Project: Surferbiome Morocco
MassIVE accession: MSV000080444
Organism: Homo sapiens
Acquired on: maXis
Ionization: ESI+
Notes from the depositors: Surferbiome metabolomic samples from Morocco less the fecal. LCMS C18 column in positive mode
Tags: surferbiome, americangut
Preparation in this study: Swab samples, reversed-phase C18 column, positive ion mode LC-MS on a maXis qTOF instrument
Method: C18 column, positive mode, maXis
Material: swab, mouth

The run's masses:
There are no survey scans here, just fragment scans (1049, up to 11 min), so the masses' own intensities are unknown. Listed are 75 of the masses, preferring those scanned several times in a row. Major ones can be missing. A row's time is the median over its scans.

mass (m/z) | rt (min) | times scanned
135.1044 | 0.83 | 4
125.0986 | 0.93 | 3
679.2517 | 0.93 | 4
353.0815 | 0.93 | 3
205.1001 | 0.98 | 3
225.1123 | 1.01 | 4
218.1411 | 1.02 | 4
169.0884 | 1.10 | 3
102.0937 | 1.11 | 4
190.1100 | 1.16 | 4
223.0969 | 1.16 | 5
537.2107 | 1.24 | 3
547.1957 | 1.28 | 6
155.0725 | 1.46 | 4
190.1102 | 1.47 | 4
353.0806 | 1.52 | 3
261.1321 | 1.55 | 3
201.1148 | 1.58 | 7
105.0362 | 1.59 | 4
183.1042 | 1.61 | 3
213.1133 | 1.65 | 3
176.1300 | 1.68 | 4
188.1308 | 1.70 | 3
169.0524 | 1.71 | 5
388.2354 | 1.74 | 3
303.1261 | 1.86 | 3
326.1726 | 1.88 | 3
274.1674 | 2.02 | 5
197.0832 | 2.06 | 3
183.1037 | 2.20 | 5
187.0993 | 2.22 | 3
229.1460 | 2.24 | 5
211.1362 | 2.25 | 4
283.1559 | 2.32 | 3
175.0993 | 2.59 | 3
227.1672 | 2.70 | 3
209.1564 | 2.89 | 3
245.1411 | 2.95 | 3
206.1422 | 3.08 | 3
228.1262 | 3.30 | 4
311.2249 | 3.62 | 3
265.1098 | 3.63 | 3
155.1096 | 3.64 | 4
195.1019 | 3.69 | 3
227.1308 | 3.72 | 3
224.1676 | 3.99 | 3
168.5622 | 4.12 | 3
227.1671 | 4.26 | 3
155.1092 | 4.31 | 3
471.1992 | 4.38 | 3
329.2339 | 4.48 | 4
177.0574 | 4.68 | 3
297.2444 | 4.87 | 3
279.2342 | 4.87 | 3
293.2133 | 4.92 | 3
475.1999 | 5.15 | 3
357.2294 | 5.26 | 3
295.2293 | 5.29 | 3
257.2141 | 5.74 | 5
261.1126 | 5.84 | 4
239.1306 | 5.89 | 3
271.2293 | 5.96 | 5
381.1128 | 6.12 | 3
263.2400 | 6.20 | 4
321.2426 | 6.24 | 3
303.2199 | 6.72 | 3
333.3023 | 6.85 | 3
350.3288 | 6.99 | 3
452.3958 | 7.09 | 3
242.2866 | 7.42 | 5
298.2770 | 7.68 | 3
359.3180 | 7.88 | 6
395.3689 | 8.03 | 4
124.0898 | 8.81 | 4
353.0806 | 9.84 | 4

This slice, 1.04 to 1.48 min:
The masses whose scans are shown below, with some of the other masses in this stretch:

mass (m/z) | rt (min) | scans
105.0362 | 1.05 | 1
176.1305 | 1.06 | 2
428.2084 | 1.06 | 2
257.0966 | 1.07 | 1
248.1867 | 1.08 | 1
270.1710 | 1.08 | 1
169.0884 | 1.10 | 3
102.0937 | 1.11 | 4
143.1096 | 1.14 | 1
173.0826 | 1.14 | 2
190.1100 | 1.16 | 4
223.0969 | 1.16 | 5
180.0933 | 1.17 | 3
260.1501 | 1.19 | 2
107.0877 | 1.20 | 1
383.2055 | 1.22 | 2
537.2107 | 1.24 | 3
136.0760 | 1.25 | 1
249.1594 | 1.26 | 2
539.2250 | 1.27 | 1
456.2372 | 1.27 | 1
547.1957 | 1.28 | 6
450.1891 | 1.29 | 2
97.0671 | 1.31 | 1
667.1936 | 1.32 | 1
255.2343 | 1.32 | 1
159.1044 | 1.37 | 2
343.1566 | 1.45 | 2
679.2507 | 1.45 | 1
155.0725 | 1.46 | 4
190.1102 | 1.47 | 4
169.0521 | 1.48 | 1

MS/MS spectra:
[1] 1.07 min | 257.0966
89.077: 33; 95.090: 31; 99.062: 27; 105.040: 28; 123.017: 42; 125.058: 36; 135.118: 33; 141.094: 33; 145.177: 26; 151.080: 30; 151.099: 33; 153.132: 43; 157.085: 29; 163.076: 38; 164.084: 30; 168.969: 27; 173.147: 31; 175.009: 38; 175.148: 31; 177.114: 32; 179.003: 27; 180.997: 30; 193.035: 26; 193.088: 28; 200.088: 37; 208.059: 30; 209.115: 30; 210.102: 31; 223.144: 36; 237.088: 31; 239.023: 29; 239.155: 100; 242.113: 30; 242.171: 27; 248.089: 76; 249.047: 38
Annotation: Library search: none. No confident formula. By mass alone: 141.094 C8H13O2+, 135.118 C10H15+.

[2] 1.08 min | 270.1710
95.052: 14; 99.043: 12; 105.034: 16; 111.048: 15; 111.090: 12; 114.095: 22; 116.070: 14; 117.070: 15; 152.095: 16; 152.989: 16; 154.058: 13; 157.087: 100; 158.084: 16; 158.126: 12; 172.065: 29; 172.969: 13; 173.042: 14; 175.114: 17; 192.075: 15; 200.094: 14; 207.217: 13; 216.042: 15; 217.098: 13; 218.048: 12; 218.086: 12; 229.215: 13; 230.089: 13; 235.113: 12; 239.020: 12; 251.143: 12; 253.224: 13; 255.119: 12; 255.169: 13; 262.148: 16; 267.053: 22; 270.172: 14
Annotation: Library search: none. Formula candidates: C14H24NO4+ 0.09.

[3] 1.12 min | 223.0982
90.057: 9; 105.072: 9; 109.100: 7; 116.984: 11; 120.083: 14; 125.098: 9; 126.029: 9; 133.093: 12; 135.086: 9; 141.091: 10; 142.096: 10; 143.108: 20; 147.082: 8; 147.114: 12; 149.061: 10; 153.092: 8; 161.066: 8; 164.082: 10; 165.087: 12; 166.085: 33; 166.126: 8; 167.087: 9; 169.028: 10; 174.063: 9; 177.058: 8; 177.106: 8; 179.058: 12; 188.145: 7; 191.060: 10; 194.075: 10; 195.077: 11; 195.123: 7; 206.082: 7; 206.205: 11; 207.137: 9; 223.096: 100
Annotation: Tentative composition C12H15O4+. This scan alone may not settle the call.

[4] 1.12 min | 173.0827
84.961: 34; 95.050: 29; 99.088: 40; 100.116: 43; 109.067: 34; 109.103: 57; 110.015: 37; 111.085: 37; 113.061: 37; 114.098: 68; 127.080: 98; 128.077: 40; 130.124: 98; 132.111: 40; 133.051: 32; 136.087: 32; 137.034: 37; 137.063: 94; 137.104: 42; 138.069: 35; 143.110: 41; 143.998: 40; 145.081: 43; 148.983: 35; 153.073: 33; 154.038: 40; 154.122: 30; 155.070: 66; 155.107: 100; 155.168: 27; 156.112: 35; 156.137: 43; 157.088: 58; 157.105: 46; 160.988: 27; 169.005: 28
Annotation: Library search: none. No confident formula. Precursor loses 2 H2O to 137.063, C2H4O2 to 113.061, CH2O2 + H2O to 109.067.

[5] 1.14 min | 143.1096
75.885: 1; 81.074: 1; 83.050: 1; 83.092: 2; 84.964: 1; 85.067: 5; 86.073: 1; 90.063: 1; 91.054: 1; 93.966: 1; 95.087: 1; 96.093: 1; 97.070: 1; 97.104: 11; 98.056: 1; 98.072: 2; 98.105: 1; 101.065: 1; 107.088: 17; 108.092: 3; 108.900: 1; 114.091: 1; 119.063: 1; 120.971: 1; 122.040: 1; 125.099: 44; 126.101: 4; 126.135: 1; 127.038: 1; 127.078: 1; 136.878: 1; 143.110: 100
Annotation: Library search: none. No confident formula. Precursor loses H2O to 125.099, 2 H2O to 107.088, CH2O2 to 97.104.

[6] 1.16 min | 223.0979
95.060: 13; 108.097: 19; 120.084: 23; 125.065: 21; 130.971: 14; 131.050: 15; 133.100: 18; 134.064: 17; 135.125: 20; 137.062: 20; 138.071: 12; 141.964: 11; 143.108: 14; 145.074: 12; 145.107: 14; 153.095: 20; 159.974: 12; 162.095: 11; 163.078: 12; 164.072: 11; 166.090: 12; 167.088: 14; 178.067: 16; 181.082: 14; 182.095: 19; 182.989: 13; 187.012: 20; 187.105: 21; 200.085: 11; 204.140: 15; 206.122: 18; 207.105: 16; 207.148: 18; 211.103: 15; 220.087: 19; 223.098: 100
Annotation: Tentative composition C12H15O4+. This scan alone may not settle the call. Some main peaks are unassigned, so the spectrum may be mixed.

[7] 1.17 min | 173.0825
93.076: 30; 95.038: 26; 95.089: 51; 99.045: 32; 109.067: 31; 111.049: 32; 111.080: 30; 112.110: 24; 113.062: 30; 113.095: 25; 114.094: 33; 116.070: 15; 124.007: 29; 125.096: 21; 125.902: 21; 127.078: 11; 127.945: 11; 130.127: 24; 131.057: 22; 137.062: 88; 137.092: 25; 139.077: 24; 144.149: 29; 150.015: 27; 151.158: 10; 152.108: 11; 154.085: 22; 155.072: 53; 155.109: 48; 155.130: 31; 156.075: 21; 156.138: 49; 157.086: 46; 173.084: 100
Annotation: Tentative composition C8H13O4+. Some main peaks are unassigned, so the spectrum may be mixed.

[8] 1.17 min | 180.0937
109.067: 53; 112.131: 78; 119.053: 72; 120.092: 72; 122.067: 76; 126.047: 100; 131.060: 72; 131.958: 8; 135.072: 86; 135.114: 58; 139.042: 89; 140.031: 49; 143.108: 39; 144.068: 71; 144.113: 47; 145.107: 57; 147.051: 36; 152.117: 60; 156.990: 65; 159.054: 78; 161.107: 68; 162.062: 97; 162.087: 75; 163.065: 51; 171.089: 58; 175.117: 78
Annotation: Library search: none. No confident formula. Precursor loses CH3NO to 135.072.

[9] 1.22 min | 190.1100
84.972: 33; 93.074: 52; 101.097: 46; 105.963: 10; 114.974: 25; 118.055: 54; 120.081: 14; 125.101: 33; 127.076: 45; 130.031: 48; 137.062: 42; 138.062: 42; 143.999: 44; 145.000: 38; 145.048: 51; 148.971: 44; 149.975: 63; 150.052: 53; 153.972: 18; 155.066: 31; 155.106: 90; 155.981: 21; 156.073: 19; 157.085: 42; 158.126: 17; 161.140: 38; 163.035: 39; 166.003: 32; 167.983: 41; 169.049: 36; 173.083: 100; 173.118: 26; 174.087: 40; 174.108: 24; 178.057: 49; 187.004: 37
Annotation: Tentative composition C8H16NO4+. This scan alone may not settle the call. Some main peaks are unassigned, so the spectrum may be mixed.

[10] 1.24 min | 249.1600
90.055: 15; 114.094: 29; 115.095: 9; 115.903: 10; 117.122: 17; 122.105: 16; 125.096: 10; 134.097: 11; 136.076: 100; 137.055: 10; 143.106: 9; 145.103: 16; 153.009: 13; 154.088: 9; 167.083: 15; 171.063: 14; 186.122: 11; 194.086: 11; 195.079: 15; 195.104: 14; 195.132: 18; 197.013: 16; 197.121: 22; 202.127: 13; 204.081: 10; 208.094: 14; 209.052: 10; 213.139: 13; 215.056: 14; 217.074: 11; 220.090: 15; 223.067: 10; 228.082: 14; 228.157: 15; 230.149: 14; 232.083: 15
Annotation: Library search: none. Formula candidates: C14H21N2O2+ 0.08. Precursor loses 2 H2O to 213.139. By mass alone: 145.103 C11H13+, 90.055 C3H8NO2+.

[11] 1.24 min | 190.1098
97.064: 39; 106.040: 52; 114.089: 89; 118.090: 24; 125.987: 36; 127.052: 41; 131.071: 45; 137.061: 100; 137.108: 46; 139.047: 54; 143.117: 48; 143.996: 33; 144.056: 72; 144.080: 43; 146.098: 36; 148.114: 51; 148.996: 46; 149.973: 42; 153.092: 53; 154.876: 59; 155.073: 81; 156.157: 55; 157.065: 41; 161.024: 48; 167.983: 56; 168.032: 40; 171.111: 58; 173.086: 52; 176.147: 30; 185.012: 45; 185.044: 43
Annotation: Composition C8H16NO4+; not identified further. This scan alone may not settle the call. Some main peaks are unassigned, so the spectrum may be mixed.

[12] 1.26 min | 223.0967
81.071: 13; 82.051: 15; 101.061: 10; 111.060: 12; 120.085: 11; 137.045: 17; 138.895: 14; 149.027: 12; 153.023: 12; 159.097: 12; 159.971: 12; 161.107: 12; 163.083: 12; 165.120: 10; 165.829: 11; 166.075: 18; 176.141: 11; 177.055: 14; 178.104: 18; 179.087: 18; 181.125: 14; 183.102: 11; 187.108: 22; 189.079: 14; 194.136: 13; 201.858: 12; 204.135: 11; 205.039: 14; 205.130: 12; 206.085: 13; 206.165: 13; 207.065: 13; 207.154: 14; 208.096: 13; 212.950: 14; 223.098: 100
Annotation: Tentative composition C12H15O4+. This scan alone may not settle the call. Some main peaks are unassigned, so the spectrum may be mixed.

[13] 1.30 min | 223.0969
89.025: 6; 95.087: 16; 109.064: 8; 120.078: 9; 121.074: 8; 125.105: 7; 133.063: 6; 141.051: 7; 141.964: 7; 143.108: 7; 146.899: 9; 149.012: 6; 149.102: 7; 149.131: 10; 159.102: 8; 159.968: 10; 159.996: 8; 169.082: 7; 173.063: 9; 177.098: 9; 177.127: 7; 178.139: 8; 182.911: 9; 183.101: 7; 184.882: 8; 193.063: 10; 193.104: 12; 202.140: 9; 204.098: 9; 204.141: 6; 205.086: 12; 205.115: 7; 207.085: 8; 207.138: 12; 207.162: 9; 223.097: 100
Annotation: Tentative composition C10H16NaO4+. This ion alone may not settle the call.

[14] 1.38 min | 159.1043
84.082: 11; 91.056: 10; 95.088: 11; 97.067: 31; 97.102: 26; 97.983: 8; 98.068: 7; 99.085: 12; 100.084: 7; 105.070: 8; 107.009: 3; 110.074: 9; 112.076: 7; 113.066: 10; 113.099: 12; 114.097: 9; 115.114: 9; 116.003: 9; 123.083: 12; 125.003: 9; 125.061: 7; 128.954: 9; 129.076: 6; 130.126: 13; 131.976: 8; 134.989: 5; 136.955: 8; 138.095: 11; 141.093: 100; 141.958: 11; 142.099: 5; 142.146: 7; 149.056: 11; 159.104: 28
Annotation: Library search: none. No confident formula. Precursor loses H2O to 141.093, 2 H2O to 123.083, CH2O2 to 113.099, CH2O2 + H2O to 95.088. By mass alone: 115.114 C7H15O+, 97.067 C6H9O+, 95.088 C7H11+, 84.082 C5H10N+.

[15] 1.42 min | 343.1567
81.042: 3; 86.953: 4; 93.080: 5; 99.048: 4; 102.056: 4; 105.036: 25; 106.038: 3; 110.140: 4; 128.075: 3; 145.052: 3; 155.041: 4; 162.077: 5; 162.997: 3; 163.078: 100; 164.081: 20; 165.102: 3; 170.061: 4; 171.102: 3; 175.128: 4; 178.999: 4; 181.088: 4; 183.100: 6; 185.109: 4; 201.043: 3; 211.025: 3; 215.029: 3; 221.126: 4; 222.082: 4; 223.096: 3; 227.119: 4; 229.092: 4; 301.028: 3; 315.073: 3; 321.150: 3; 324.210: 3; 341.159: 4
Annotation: Tentatively Di(propylene glycol) dibenzoate, CC(COCC(C)OC(=O)c1ccccc1)OC(=O)c1ccccc1 (C20H22O5, [M+H]+). Likely class: Benzene and substituted derivatives.
Chance of each structure for C20H22O5 [M+H]+: Di(propylene glycol) dibenzoate, CC(COCC(C)OC(=O)c1ccccc1)OC(=O)c1ccccc1, p=61%; 2-(2-benzoyloxypropoxy)propyl benzoate, CC(COC(=O)c1ccccc1)OCC(C)OC(=O)c1ccccc1, p=9%; 3-(3-benzoyloxypropoxy)propyl benzoate, O=C(OCCCOCCCOC(=O)c1ccccc1)c1ccccc1, p=6%; none of these, p=24%
Peak assignments: 105.036: C7H5O+; 163.078: C10H11O2+

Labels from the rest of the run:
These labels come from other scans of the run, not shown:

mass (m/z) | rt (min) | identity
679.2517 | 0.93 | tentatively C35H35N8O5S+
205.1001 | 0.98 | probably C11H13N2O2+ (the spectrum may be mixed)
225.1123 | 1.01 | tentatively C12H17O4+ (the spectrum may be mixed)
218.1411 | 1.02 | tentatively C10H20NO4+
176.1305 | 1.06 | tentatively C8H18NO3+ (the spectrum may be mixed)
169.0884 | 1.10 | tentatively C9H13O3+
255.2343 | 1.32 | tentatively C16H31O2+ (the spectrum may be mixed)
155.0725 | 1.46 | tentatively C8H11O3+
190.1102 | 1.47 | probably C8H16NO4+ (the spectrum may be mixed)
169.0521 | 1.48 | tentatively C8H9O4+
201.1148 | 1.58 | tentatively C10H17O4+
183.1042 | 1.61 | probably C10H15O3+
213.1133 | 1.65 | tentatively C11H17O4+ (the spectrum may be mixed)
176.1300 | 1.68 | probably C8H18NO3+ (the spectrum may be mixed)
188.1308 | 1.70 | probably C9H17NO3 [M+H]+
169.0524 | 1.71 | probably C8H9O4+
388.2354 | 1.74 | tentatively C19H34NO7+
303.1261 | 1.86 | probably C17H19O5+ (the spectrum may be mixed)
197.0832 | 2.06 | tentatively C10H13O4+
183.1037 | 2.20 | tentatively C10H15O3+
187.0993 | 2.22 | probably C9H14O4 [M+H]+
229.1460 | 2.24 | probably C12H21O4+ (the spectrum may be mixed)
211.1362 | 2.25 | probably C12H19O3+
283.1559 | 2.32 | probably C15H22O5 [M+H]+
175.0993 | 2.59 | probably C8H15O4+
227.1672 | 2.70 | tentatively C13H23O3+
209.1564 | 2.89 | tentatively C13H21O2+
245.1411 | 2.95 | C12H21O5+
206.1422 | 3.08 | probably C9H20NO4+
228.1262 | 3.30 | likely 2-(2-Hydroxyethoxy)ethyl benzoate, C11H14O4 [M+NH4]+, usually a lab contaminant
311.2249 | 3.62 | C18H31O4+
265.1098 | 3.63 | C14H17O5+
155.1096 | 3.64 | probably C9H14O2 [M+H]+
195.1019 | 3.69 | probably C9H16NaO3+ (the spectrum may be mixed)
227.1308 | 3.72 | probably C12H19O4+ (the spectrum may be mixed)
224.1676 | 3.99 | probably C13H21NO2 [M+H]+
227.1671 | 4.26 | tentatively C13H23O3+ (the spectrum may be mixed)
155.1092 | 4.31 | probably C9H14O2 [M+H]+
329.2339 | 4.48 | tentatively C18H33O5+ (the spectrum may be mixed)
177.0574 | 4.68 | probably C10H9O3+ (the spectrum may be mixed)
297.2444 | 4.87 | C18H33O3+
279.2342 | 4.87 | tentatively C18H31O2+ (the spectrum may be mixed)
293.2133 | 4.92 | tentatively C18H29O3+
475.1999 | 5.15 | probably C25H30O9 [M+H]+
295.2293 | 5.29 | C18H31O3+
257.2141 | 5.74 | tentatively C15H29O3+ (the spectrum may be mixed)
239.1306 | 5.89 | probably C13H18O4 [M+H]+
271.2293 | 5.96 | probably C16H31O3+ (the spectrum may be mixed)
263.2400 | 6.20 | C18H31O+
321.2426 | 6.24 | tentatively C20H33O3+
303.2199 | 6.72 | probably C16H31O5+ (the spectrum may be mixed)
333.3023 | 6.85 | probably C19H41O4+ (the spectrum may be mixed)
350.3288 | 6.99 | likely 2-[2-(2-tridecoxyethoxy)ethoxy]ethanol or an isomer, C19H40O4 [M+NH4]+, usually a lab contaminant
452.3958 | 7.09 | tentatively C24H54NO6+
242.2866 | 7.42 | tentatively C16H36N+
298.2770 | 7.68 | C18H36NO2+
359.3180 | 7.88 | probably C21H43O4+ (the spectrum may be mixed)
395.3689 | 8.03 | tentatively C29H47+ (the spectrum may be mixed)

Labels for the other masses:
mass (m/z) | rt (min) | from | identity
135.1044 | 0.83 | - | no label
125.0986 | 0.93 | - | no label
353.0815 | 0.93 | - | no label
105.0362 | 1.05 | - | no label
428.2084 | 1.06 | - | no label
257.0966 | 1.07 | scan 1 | no label
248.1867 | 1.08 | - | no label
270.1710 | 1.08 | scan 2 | no label
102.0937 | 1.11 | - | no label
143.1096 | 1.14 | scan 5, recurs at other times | no label (perhaps background, or a peak's tail)
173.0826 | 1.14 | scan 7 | tentatively C8H13O4+ (the spectrum may be mixed)
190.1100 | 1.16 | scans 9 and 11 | tentatively C8H16NO4+ (the spectrum may be mixed)
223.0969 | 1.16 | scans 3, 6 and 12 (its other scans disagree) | tentatively C12H15O4+
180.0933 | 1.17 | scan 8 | no label
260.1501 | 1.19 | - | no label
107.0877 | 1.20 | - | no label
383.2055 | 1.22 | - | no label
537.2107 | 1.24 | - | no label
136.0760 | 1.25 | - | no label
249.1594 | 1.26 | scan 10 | no label
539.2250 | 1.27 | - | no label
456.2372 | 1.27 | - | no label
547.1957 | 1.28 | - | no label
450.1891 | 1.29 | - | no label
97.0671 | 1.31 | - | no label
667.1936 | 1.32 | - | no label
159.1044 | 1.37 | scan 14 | no label
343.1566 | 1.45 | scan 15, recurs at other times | tentatively Di(propylene glycol) dibenzoate, C20H22O5 [M+H]+, usually a lab contaminant (perhaps background, or a peak's tail)
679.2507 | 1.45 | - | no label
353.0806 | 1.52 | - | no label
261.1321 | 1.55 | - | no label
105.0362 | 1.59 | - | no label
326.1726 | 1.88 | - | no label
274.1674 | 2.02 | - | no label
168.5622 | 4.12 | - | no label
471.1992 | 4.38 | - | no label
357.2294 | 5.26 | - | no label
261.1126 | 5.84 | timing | probably [M+Na]+ of the molecule that gives 239.1306 (C13H18O4)
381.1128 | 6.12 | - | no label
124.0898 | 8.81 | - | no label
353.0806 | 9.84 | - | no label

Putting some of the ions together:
- At 5.89 min, 2 masses probably come from one molecule, C13H18O4: 239.1306 [M+H]+ and 261.1126 [M+Na]+.